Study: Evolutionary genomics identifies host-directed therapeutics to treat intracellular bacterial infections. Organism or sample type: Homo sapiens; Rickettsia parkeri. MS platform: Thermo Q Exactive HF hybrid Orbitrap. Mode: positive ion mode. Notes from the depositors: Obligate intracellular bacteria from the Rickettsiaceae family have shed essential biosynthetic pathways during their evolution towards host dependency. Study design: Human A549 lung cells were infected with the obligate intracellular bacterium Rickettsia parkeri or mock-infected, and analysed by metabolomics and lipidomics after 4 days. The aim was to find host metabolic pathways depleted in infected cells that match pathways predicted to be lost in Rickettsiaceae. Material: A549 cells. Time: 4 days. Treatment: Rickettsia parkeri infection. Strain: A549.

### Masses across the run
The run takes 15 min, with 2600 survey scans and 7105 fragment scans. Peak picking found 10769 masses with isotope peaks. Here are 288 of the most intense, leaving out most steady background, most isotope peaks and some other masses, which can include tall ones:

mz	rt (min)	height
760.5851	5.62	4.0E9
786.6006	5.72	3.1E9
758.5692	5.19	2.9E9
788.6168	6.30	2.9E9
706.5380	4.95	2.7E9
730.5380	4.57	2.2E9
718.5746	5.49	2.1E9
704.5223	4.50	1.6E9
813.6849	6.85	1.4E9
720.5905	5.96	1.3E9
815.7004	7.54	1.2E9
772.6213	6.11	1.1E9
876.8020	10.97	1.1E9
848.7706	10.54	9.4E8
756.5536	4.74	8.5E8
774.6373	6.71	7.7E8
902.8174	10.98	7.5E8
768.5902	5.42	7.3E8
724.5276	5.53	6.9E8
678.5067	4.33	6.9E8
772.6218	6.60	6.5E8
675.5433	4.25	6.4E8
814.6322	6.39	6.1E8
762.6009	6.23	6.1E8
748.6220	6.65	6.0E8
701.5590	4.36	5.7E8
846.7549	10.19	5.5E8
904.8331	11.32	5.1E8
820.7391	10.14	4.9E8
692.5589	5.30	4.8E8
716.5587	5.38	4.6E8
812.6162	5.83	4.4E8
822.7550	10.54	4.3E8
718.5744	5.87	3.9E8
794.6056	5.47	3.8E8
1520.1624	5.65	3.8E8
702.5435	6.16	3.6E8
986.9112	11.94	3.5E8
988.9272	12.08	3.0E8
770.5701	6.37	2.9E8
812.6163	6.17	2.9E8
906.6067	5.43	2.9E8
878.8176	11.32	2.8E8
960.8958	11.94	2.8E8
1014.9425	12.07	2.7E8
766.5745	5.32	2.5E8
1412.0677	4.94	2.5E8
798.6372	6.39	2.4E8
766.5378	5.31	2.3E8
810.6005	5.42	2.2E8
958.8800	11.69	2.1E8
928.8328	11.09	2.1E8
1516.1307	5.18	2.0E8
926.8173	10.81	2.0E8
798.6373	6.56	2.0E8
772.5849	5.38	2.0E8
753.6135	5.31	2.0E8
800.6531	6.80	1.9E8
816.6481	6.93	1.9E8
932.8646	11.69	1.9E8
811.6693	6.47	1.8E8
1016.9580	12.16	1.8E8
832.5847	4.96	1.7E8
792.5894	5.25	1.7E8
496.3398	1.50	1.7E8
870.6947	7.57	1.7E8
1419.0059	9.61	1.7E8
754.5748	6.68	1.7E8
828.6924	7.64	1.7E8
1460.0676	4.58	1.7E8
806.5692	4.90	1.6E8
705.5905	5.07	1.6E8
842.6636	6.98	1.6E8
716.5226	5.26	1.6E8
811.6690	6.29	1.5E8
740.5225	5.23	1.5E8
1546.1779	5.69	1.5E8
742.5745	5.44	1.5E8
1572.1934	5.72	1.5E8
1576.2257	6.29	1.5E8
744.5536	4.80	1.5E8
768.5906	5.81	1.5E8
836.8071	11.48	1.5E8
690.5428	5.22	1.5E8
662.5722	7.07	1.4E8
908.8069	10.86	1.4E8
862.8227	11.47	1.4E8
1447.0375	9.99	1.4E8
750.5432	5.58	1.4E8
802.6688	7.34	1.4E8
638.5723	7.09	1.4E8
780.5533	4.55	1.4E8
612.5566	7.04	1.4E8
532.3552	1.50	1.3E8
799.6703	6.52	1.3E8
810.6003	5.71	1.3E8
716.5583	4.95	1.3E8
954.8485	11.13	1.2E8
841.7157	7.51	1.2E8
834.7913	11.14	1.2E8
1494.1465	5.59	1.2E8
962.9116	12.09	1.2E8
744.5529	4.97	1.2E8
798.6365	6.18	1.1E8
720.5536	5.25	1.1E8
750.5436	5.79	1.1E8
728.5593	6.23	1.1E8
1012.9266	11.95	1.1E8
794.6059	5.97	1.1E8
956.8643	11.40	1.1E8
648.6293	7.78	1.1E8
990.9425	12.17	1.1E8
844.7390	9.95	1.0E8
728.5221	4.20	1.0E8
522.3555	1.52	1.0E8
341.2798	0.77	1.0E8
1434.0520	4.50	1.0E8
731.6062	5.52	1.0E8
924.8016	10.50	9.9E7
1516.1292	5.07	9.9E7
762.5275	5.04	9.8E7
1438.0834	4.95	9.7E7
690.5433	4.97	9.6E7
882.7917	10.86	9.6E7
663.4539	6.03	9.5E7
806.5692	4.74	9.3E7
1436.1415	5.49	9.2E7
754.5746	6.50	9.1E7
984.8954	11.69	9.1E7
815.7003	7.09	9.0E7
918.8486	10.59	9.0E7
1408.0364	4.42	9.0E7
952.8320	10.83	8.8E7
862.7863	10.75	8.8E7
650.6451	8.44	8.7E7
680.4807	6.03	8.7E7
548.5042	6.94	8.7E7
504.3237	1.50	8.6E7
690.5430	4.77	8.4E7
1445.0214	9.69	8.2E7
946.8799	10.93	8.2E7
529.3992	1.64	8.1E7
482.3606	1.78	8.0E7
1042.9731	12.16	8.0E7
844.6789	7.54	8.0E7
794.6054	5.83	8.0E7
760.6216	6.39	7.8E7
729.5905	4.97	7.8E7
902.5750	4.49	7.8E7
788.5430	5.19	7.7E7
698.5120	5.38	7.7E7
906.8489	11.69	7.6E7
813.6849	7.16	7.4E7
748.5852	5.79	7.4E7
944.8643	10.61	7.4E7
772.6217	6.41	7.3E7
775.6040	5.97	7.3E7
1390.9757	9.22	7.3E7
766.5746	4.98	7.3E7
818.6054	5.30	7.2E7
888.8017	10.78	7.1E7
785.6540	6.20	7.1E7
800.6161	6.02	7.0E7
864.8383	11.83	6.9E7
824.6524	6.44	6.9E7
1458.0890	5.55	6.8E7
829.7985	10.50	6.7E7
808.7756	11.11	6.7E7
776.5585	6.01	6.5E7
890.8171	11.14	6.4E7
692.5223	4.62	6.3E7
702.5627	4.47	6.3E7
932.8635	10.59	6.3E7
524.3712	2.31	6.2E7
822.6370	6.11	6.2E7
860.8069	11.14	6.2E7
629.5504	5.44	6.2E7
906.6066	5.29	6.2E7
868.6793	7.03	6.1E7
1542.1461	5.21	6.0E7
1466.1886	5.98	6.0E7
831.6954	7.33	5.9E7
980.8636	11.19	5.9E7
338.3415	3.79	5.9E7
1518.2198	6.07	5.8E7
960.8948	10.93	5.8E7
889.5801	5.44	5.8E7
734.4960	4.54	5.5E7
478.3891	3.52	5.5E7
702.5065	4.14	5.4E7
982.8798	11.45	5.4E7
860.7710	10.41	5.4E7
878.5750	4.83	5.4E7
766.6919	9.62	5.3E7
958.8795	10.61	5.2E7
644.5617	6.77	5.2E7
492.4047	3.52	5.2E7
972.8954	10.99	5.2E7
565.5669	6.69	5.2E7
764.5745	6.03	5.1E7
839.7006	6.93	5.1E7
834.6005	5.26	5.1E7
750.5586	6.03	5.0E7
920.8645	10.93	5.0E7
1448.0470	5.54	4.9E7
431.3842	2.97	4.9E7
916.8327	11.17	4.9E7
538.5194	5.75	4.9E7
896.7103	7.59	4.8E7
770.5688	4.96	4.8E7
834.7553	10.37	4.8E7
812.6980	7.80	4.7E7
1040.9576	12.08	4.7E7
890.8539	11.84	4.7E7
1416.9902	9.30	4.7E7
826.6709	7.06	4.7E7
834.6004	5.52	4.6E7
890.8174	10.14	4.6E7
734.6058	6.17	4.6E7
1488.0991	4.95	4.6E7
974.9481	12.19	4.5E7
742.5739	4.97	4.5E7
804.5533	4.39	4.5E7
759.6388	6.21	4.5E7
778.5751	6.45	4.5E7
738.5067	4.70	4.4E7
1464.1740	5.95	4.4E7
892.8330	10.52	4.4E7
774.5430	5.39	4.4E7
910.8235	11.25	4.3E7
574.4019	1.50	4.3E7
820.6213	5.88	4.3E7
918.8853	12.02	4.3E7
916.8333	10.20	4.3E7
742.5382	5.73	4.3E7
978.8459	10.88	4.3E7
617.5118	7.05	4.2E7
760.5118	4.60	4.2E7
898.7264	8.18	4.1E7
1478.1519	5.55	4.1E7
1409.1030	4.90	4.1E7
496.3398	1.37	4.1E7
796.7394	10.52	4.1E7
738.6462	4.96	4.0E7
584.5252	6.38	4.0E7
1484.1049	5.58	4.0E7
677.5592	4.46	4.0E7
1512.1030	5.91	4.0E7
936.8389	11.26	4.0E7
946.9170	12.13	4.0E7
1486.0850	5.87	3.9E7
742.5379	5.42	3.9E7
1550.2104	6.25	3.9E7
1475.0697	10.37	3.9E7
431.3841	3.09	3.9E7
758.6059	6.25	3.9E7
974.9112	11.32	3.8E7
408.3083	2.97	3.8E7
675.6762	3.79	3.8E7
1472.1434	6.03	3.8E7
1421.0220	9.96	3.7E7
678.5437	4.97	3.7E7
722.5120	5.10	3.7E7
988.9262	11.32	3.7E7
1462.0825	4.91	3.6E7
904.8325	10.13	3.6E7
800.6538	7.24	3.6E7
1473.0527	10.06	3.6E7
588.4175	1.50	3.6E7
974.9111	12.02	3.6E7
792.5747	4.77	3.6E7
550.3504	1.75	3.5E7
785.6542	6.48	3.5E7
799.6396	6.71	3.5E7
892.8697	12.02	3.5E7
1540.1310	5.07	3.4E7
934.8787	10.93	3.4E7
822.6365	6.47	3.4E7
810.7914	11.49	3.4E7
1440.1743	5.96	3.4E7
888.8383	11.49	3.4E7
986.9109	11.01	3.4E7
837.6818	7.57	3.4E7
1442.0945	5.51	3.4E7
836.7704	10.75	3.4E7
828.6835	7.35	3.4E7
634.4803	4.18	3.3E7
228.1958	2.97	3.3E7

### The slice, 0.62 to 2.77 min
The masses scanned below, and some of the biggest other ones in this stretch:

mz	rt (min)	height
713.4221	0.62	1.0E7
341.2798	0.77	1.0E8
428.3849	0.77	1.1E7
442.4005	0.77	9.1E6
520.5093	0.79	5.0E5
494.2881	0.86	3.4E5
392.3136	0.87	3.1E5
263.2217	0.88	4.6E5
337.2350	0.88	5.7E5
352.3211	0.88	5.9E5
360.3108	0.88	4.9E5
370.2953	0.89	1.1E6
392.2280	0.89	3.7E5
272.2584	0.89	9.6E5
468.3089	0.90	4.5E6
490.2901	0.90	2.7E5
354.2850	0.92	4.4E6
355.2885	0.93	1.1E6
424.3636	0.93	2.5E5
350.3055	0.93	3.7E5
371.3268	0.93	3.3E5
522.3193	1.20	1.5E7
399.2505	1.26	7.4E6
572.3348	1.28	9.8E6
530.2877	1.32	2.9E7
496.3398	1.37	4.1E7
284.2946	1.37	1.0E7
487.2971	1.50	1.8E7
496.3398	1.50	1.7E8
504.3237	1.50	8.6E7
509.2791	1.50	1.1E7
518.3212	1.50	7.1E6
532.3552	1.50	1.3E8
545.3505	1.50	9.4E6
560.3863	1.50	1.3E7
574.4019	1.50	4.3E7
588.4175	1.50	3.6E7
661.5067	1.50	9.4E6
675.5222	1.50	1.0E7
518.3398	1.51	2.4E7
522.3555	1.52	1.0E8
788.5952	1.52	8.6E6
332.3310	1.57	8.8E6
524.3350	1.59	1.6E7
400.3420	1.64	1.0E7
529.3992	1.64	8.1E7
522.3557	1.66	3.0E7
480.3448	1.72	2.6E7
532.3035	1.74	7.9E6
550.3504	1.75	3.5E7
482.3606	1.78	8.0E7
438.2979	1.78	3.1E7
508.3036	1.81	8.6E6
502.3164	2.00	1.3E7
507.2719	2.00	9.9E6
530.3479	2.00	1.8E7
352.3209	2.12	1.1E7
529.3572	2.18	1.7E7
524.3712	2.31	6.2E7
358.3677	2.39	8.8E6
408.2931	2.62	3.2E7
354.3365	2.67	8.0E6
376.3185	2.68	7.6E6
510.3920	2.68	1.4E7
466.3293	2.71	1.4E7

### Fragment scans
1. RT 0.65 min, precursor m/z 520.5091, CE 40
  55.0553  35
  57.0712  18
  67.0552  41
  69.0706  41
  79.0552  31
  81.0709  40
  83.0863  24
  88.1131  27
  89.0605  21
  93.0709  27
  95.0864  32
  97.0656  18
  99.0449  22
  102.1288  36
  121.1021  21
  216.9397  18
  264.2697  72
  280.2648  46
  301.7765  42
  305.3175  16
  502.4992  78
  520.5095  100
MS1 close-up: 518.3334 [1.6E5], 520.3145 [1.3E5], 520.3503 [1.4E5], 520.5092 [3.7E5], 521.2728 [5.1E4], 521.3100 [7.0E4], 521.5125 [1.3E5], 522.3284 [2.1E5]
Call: The fragments point to ceramide: Cer 18:1;O2/16:0, C34H67NO3, [M+H-H2O]+.
Assigned peaks:
  55.0553 C4H7+
  67.0552 C5H7+
  69.0706 C5H9+
  79.0552 C6H7+
  81.0709 C6H9+
  83.0863 C6H11+
  88.1131 C5H14N+
  93.0709 C7H9+
  95.0864 C7H11+
  97.0656 C6H9O+
  99.0449 C5H7O2+
  102.1288 C6H16N+
  121.1021 C9H13+
  264.2697 C18H34N+
  280.2648 C18H34NO+
  520.5095 C34H66NO2+ precursor

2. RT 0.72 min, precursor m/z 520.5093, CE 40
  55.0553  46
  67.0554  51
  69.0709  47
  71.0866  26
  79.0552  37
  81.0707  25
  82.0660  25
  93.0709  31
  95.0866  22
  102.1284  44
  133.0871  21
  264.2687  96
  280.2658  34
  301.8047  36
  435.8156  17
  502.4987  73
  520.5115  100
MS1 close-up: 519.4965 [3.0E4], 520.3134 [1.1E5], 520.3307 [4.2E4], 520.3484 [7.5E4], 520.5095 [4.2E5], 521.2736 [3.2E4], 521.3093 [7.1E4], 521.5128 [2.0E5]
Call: Cer 18:1;O2/16:0, C34H67NO3, [M+H-H2O]+; ceramide by its class-specific fragments. Double-bond positions are not determined.
Assigned peaks:
  55.0553 C4H7+
  67.0554 C5H7+
  69.0709 C5H9+
  71.0866 C5H11+
  79.0552 C6H7+
  81.0707 C6H9+
  82.0660 C5H8N+
  93.0709 C7H9+
  95.0866 C7H11+
  102.1284 C6H16N+
  280.2658 C18H34NO+
  520.5115 C34H66NO2+ precursor

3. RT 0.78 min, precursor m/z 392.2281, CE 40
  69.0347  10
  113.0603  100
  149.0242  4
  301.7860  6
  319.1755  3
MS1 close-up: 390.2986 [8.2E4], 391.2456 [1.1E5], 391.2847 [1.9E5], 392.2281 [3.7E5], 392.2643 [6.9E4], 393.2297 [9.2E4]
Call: Tentatively C=C(C)C(=O)OCCOCCOCCOCCOCCOC(=O)C(=C)C or a related isomer (C18H30O8, [M+NH4]+). (p = 0.52).
Candidates for C18H30O8 [M+NH4]+, with the chance of each:
  C=C(C)C(=O)OCCOCCOCCOCCOCCOC(=O)C(=C)C 0.37
  not listed 0.63
Assigned peaks:
  69.0347 C4H5O+
  113.0603 C6H9O2+
  149.0242 C8H5O3+

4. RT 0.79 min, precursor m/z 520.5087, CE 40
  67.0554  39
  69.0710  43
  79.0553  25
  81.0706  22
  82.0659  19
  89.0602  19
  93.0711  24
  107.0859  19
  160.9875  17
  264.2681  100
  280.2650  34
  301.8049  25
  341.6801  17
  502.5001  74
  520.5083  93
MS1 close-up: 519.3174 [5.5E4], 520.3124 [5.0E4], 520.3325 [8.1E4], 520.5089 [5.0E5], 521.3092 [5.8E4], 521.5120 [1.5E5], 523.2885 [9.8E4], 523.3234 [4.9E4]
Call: Mass differences fit H2O to 502.5001. Low-mass fragments fit 107.0859 C8H11+, 89.0602 C4H9O2+, 82.0659 C5H8N+, 81.0706 C6H9+. Commonly read as 89.0602 (polyethylene glycol unit), though other structures fit. Formula: undetermined. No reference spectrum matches.

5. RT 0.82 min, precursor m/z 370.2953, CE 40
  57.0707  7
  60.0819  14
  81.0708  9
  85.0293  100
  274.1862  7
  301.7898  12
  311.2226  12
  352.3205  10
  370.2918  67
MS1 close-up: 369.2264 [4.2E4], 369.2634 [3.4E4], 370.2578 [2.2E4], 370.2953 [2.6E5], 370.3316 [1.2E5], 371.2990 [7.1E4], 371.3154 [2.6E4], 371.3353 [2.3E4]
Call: acylcarnitine; CAR 14:1; C21H39NO4; [M+H]+. The chain is known only by its carbons and double bonds.
Assigned peaks:
  57.0707 C4H9+
  60.0819 C3H10N+
  81.0708 C6H9+
  85.0293 C4H5O2+

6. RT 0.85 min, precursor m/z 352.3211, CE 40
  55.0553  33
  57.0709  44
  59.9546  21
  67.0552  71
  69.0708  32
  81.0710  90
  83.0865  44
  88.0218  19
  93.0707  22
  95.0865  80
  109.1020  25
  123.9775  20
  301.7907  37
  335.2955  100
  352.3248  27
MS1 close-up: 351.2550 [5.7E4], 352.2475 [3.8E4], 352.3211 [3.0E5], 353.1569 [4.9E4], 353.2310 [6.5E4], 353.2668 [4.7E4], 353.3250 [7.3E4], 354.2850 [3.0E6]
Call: Likely formula C22H38O2 ([M+NH4]+, ion C22H42NO2+). (p = 0.86). Likely class: Fatty Acyls.
Assigned peaks:
  55.0553 C4H7+
  57.0709 C4H9+
  67.0552 C5H7+
  69.0708 C5H9+
  81.0710 C6H9+
  83.0865 C6H11+
  93.0707 C7H9+
  95.0865 C7H11+
  109.1020 C8H13+
  335.2955 C22H39O2+ (NH3 lost)
  352.3248 C22H42NO2+ precursor

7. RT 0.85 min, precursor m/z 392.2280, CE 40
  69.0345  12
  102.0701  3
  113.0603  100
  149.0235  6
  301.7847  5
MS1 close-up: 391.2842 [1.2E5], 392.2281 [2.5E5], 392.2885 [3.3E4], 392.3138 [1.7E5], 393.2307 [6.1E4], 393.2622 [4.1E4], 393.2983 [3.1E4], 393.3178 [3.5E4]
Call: Tentatively C=C(C)C(=O)OCCOCCOCCOCCOCCOC(=O)C(=C)C or a related isomer (C18H30O8, [M+NH4]+). (p = 0.52).
Candidates for C18H30O8 [M+NH4]+, with the chance of each:
  C=C(C)C(=O)OCCOCCOCCOCCOCCOC(=O)C(=C)C 0.37
  not listed 0.63
Assigned peaks:
  69.0345 C4H5O+
  113.0603 C6H9O2+
  149.0235 C8H5O3+

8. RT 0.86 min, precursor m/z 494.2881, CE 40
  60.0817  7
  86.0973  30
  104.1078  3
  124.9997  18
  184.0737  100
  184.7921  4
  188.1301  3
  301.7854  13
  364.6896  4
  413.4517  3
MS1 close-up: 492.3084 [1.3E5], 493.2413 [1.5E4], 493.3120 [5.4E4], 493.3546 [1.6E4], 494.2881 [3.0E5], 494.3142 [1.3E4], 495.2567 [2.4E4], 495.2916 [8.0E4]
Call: Likely formula C23H44NO8P ([M+H]+, ion C23H45NO8P+). (p = 0.75). Likely class: Glycerophospholipids.
Assigned peaks:
  60.0817 C3H10N+
  86.0973 C5H12N+
  124.9997 C2H6O4P+
  184.0737 C5H15NO4P+

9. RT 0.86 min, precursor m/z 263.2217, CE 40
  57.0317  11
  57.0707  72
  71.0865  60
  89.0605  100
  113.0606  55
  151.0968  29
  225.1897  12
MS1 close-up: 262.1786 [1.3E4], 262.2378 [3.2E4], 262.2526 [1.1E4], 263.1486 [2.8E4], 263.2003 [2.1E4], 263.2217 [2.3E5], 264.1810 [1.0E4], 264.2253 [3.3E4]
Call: Tentatively 2-[2-(2-octoxyethoxy)ethoxy]ethanol, CCCCCCCCOCCOCCOCCO (C14H30O4, [M+H]+). (p = 0.56). Likely class: Organooxygen compounds.
Candidates for C14H30O4 [M+H]+, with the chance of each:
  2-[2-(2-octoxyethoxy)ethoxy]ethanol, CCCCCCCCOCCOCCOCCO 0.56
  2-[2-[2-(2-ethylhexoxy)ethoxy]ethoxy]ethanol, CCCCC(CC)COCCOCCOCCO 0.04
  not listed 0.40
Assigned peaks:
  57.0707 C4H9+
  71.0865 C5H11+
  113.0606 C6H9O2+
  151.0968 C6H15O4+

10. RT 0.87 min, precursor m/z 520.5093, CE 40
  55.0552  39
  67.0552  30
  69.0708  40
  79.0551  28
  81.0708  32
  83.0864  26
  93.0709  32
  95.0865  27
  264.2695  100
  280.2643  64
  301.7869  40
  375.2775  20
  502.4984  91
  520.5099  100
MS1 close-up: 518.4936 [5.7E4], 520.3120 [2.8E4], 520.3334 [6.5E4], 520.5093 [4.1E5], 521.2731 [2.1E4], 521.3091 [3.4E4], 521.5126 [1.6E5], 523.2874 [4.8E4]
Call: Fragments are those of a ceramide. Mass fits Cer 18:1;O2/16:0, C34H67NO3, as [M+H-H2O]+. Double-bond positions are not determined.
Assigned peaks:
  55.0552 C4H7+
  67.0552 C5H7+
  69.0708 C5H9+
  79.0551 C6H7+
  81.0708 C6H9+
  83.0864 C6H11+
  93.0709 C7H9+
  95.0865 C7H11+
  264.2695 C18H34N+
  280.2643 C18H34NO+
  520.5099 C34H66NO2+ precursor

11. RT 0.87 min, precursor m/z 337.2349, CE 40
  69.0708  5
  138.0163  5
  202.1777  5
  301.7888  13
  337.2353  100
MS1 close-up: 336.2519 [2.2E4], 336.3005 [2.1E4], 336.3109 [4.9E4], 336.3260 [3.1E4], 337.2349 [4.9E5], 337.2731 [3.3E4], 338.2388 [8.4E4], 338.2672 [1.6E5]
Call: Ion formula probably C18H34NaO4+. Another ion of the same compound would help confirm this.

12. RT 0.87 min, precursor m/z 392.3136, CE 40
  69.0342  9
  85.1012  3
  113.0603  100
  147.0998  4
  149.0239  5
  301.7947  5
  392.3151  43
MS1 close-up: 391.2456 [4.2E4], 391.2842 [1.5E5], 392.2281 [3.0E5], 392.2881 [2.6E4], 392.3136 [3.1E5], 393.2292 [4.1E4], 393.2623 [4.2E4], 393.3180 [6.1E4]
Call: Low-mass fragments fit 113.0603 C6H9O2+, 69.0342 C4H5O+. Ranked ion formulas (unconfirmed): C22H43NNaO3+, score 0.20. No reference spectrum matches. The spectrum may be mixed.

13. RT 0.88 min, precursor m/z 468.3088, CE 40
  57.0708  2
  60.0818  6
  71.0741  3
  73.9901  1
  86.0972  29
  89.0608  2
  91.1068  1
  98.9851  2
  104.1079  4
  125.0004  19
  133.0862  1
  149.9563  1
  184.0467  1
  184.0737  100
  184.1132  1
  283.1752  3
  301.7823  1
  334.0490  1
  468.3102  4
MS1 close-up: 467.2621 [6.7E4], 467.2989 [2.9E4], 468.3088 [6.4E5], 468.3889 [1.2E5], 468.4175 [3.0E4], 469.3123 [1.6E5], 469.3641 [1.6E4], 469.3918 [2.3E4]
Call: Level 3: LPC 14:0 | C22H46NO7P | [M+H]+. The spectrum gives chain length, not branching or attachment site.
Assigned peaks:
  60.0818 C3H10N+
  86.0972 C5H12N+
  125.0004 C2H6O4P+
  184.0737 C5H15NO4P+
  468.3102 C22H47NO7P+ precursor

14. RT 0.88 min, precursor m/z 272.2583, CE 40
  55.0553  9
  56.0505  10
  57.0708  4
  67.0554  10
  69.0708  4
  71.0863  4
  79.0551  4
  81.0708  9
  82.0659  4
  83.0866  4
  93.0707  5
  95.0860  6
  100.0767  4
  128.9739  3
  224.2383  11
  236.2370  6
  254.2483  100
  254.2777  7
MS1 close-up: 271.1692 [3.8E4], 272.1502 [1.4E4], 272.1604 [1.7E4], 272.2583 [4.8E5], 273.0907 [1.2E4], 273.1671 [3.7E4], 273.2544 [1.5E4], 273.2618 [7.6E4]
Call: Likely formula C16H33NO2 ([M+H]+, ion C16H34NO2+).

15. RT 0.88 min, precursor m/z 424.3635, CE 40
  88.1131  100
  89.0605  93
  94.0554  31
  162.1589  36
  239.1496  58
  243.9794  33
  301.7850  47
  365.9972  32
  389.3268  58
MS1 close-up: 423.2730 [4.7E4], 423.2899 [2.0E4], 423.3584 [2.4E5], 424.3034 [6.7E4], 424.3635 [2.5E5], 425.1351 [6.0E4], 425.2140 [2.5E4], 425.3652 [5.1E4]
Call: Ion formula probably C22H50NO6+. (p = 0.87). Likely class: Organooxygen compounds.
Assigned peaks:
  239.1496 C10H23O6+

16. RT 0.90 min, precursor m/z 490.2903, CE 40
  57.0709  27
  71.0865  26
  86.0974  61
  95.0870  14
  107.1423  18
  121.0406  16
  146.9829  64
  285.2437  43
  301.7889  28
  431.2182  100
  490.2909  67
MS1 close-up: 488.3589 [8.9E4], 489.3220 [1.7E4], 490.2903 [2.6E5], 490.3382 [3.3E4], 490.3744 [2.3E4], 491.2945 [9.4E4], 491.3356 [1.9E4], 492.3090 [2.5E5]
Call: Elutes with scan 13, and together they fit one molecule, C22H46NO7P, as [M+H]+ there and [M+Na]+ here. A weak lead: LPC 14:0, C22H46NO7P, [M+Na]+. (p = 0.65).
Assigned peaks:
  57.0709 C4H9+
  71.0865 C5H11+
  86.0974 C5H12N+
  95.0870 C7H11+
  146.9829 C2H5NaO4P+
  285.2437 C17H33O3+
  490.2909 C22H46NNaO7P+ precursor

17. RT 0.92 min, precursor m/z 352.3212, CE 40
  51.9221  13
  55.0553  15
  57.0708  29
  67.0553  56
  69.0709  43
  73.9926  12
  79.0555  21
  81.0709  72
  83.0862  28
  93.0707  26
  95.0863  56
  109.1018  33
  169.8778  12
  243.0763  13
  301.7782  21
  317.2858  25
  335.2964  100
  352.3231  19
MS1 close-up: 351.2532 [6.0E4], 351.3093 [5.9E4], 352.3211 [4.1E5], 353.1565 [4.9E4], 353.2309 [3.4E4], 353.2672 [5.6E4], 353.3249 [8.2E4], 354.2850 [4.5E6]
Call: The ion is C22H42NO2+. (p = 0.99).
Assigned peaks:
  55.0553 C4H7+
  57.0708 C4H9+
  67.0553 C5H7+
  69.0709 C5H9+
  79.0555 C6H7+
  81.0709 C6H9+
  83.0862 C6H11+
  93.0707 C7H9+
  95.0863 C7H11+
  109.1018 C8H13+
  317.2858 C22H37O+ (H2O + NH3 lost)
  335.2964 C22H39O2+ (NH3 lost)
  352.3231 C22H42NO2+ precursor

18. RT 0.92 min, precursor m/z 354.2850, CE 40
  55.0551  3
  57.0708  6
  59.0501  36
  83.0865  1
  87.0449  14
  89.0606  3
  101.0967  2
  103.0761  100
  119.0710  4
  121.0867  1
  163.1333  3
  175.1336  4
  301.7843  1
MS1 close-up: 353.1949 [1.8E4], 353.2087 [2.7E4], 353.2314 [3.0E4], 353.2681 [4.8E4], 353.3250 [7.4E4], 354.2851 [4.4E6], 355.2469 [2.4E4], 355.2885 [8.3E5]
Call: Likely formula C17H36O6 ([M+NH4]+, ion C17H40NO6+). (p = 0.95). Likely class: Organooxygen compounds.
Candidates for C17H36O6 [M+NH4]+, with the chance of each:
  CCCCOCCOCCOCOCCOCCOCCCC 0.38
  not listed 0.62
Assigned peaks:
  57.0708 C4H9+
  59.0501 C3H7O+
  87.0449 C4H7O2+
  103.0761 C5H11O2+

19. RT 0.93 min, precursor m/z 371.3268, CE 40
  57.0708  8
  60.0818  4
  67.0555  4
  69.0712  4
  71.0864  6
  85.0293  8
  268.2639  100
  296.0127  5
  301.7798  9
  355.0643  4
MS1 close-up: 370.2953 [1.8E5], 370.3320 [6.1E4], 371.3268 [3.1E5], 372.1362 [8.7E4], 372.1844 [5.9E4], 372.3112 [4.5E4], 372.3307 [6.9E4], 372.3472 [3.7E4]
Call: The ion is C21H43N2O3+.

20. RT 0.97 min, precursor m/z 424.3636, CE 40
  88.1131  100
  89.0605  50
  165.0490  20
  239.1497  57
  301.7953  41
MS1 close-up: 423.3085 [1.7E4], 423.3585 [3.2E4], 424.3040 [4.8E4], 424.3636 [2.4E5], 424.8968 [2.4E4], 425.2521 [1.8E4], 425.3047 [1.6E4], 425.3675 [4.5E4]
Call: The ion is C22H50NO6+. (p = 0.94). Likely class: Organooxygen compounds.
Assigned peaks:
  239.1497 C10H23O6+

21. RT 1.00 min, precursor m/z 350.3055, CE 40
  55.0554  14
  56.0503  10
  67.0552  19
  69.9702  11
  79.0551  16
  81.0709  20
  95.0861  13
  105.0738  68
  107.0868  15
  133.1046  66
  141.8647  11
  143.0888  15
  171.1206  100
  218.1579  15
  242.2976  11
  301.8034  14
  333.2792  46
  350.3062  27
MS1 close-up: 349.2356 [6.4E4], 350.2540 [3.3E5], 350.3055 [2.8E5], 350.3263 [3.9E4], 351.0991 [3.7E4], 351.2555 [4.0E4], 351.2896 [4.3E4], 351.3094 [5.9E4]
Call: The ion is C22H40NO2+. Much of the strong signal is not assigned to this ion. The spectrum may be mixed.

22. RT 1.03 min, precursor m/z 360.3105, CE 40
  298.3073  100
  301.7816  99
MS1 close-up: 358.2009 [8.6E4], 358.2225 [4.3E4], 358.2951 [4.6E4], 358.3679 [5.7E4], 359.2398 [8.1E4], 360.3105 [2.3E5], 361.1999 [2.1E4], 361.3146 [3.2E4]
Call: Ion formula probably C20H42NO4+. Another ion of the same compound would help confirm this.

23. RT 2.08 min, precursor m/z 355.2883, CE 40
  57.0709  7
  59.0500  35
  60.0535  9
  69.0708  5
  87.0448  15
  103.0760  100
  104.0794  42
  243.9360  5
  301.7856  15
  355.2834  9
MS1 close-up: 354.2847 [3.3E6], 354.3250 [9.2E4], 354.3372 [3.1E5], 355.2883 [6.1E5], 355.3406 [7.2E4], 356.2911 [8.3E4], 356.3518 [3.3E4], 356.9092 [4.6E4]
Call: Likely formula C17H36O6 ([M+NH4]+, ion C17H40NO6+). (p = 0.88) Likely class: Organooxygen compounds. What was isolated is the M+1 isotope of that ion.

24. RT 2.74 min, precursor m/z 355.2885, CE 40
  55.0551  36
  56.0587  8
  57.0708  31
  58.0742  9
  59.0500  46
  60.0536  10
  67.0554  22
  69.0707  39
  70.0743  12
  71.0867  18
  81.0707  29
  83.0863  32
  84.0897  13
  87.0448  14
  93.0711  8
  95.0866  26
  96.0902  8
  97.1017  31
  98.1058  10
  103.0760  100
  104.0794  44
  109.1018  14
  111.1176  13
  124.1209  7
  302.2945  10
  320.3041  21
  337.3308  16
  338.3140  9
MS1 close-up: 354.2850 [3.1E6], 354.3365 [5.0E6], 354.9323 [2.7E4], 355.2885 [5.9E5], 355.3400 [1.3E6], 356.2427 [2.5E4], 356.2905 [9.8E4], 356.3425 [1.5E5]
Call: Likely formula C17H36O6 ([M+NH4]+, ion C17H40NO6+). (p = 0.88) Likely class: Organooxygen compounds. What was isolated is the M+1 isotope of that ion. The spectrum may be mixed.

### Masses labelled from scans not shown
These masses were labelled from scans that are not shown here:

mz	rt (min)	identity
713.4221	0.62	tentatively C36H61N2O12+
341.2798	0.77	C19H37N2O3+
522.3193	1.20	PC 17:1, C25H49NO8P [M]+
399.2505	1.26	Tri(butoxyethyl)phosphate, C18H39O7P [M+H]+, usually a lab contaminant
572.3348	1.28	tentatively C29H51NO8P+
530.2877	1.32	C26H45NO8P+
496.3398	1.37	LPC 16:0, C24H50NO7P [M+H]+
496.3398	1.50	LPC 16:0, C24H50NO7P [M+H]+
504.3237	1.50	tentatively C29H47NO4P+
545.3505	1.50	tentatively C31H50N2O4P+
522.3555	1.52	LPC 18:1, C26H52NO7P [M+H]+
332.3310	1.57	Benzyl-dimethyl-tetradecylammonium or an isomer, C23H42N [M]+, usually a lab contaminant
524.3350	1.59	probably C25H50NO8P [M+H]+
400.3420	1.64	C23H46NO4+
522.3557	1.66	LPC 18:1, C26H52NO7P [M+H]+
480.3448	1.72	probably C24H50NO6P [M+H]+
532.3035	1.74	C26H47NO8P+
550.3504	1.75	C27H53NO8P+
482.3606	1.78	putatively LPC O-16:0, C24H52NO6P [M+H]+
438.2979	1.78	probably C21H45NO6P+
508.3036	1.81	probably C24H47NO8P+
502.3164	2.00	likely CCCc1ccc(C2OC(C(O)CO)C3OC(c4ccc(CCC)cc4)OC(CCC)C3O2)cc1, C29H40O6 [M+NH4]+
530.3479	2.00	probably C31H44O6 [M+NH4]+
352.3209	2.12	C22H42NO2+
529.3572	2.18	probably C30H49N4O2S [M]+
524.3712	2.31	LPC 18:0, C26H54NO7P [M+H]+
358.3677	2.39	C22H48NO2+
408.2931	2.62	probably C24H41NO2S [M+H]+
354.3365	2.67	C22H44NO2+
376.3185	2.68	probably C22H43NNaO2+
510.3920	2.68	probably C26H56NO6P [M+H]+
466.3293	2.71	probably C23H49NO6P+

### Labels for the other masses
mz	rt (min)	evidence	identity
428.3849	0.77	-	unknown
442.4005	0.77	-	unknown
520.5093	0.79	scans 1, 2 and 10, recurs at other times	Cer 18:1;O2/16:0, C34H67NO3 [M+H-H2O]+ (perhaps background, or a peak's tail)
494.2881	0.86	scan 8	probably C23H44NO8P [M+H]+
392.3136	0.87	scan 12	unknown
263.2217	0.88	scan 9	tentatively 2-[2-(2-octoxyethoxy)ethoxy]ethanol, C14H30O4 [M+H]+, usually a lab contaminant
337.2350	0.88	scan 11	tentatively C18H34NaO4+
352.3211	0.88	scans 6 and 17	probably C22H38O2 [M+NH4]+
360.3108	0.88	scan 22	tentatively C20H42NO4+
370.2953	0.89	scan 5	CAR 14:1, C21H39NO4 [M+H]+
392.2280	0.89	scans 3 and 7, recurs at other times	tentatively C=C(C)C(=O)OCCOCCOCCOCCOCCOC(=O)C(=C)C or an isomer, C18H30O8 [M+NH4]+, usually a lab contaminant (perhaps background, or a peak's tail)
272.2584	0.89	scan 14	probably C16H33NO2 [M+H]+
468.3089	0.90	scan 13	LPC 14:0, C22H46NO7P [M+H]+
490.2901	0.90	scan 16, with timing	probably [M+Na]+ of the molecule that gives 468.3089 (LPC 14:0)
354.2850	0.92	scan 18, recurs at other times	probably C17H36O6 [M+NH4]+ (perhaps background, or a peak's tail)
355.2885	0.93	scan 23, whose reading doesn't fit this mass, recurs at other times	unknown (perhaps background, or a peak's tail)
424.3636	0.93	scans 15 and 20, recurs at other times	tentatively C22H50NO6+ (perhaps background, or a peak's tail)
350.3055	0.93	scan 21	probably C22H40NO2+ (the spectrum may be mixed)
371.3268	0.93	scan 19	probably C21H43N2O3+
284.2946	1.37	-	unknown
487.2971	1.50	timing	probably [M+H]+ of the molecule that gives 504.3237 (tentatively C29H43O4P)
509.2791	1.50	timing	probably [M+Na]+ of the molecule that gives 504.3237 (tentatively C29H43O4P)
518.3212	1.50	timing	probably [M+Na]+ of the molecule that gives 496.3398 (LPC 16:0)
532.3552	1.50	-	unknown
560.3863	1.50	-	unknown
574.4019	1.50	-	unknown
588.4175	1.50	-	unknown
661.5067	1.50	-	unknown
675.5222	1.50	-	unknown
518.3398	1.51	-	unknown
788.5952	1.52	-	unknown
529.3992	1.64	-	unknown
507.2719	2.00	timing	probably [M+Na]+ of the molecule that gives 502.3164 (C29H40O6)

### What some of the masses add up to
- At 0.90 min, 2 masses probably come from one molecule, LPC 14:0 (C22H46NO7P): 468.3089 [M+H]+ and 490.2901 [M+Na]+.
- At 1.50 min, 2 masses probably come from one molecule, LPC 16:0 (C24H50NO7P): 496.3398 [M+H]+ and 518.3212 [M+Na]+.
- At 1.50 min, 3 masses probably come from one molecule, C29H43O4P: 504.3237 [M+NH4]+, 487.2971 [M+H]+ and 509.2791 [M+Na]+.
- At 2.00 min, 2 masses probably come from one molecule, likely CCCc1ccc(C2OC(C(O)CO)C3OC(c4ccc(CCC)cc4)OC(CCC)C3O2)cc1 (C29H40O6): 502.3164 [M+NH4]+ and 507.2719 [M+Na]+.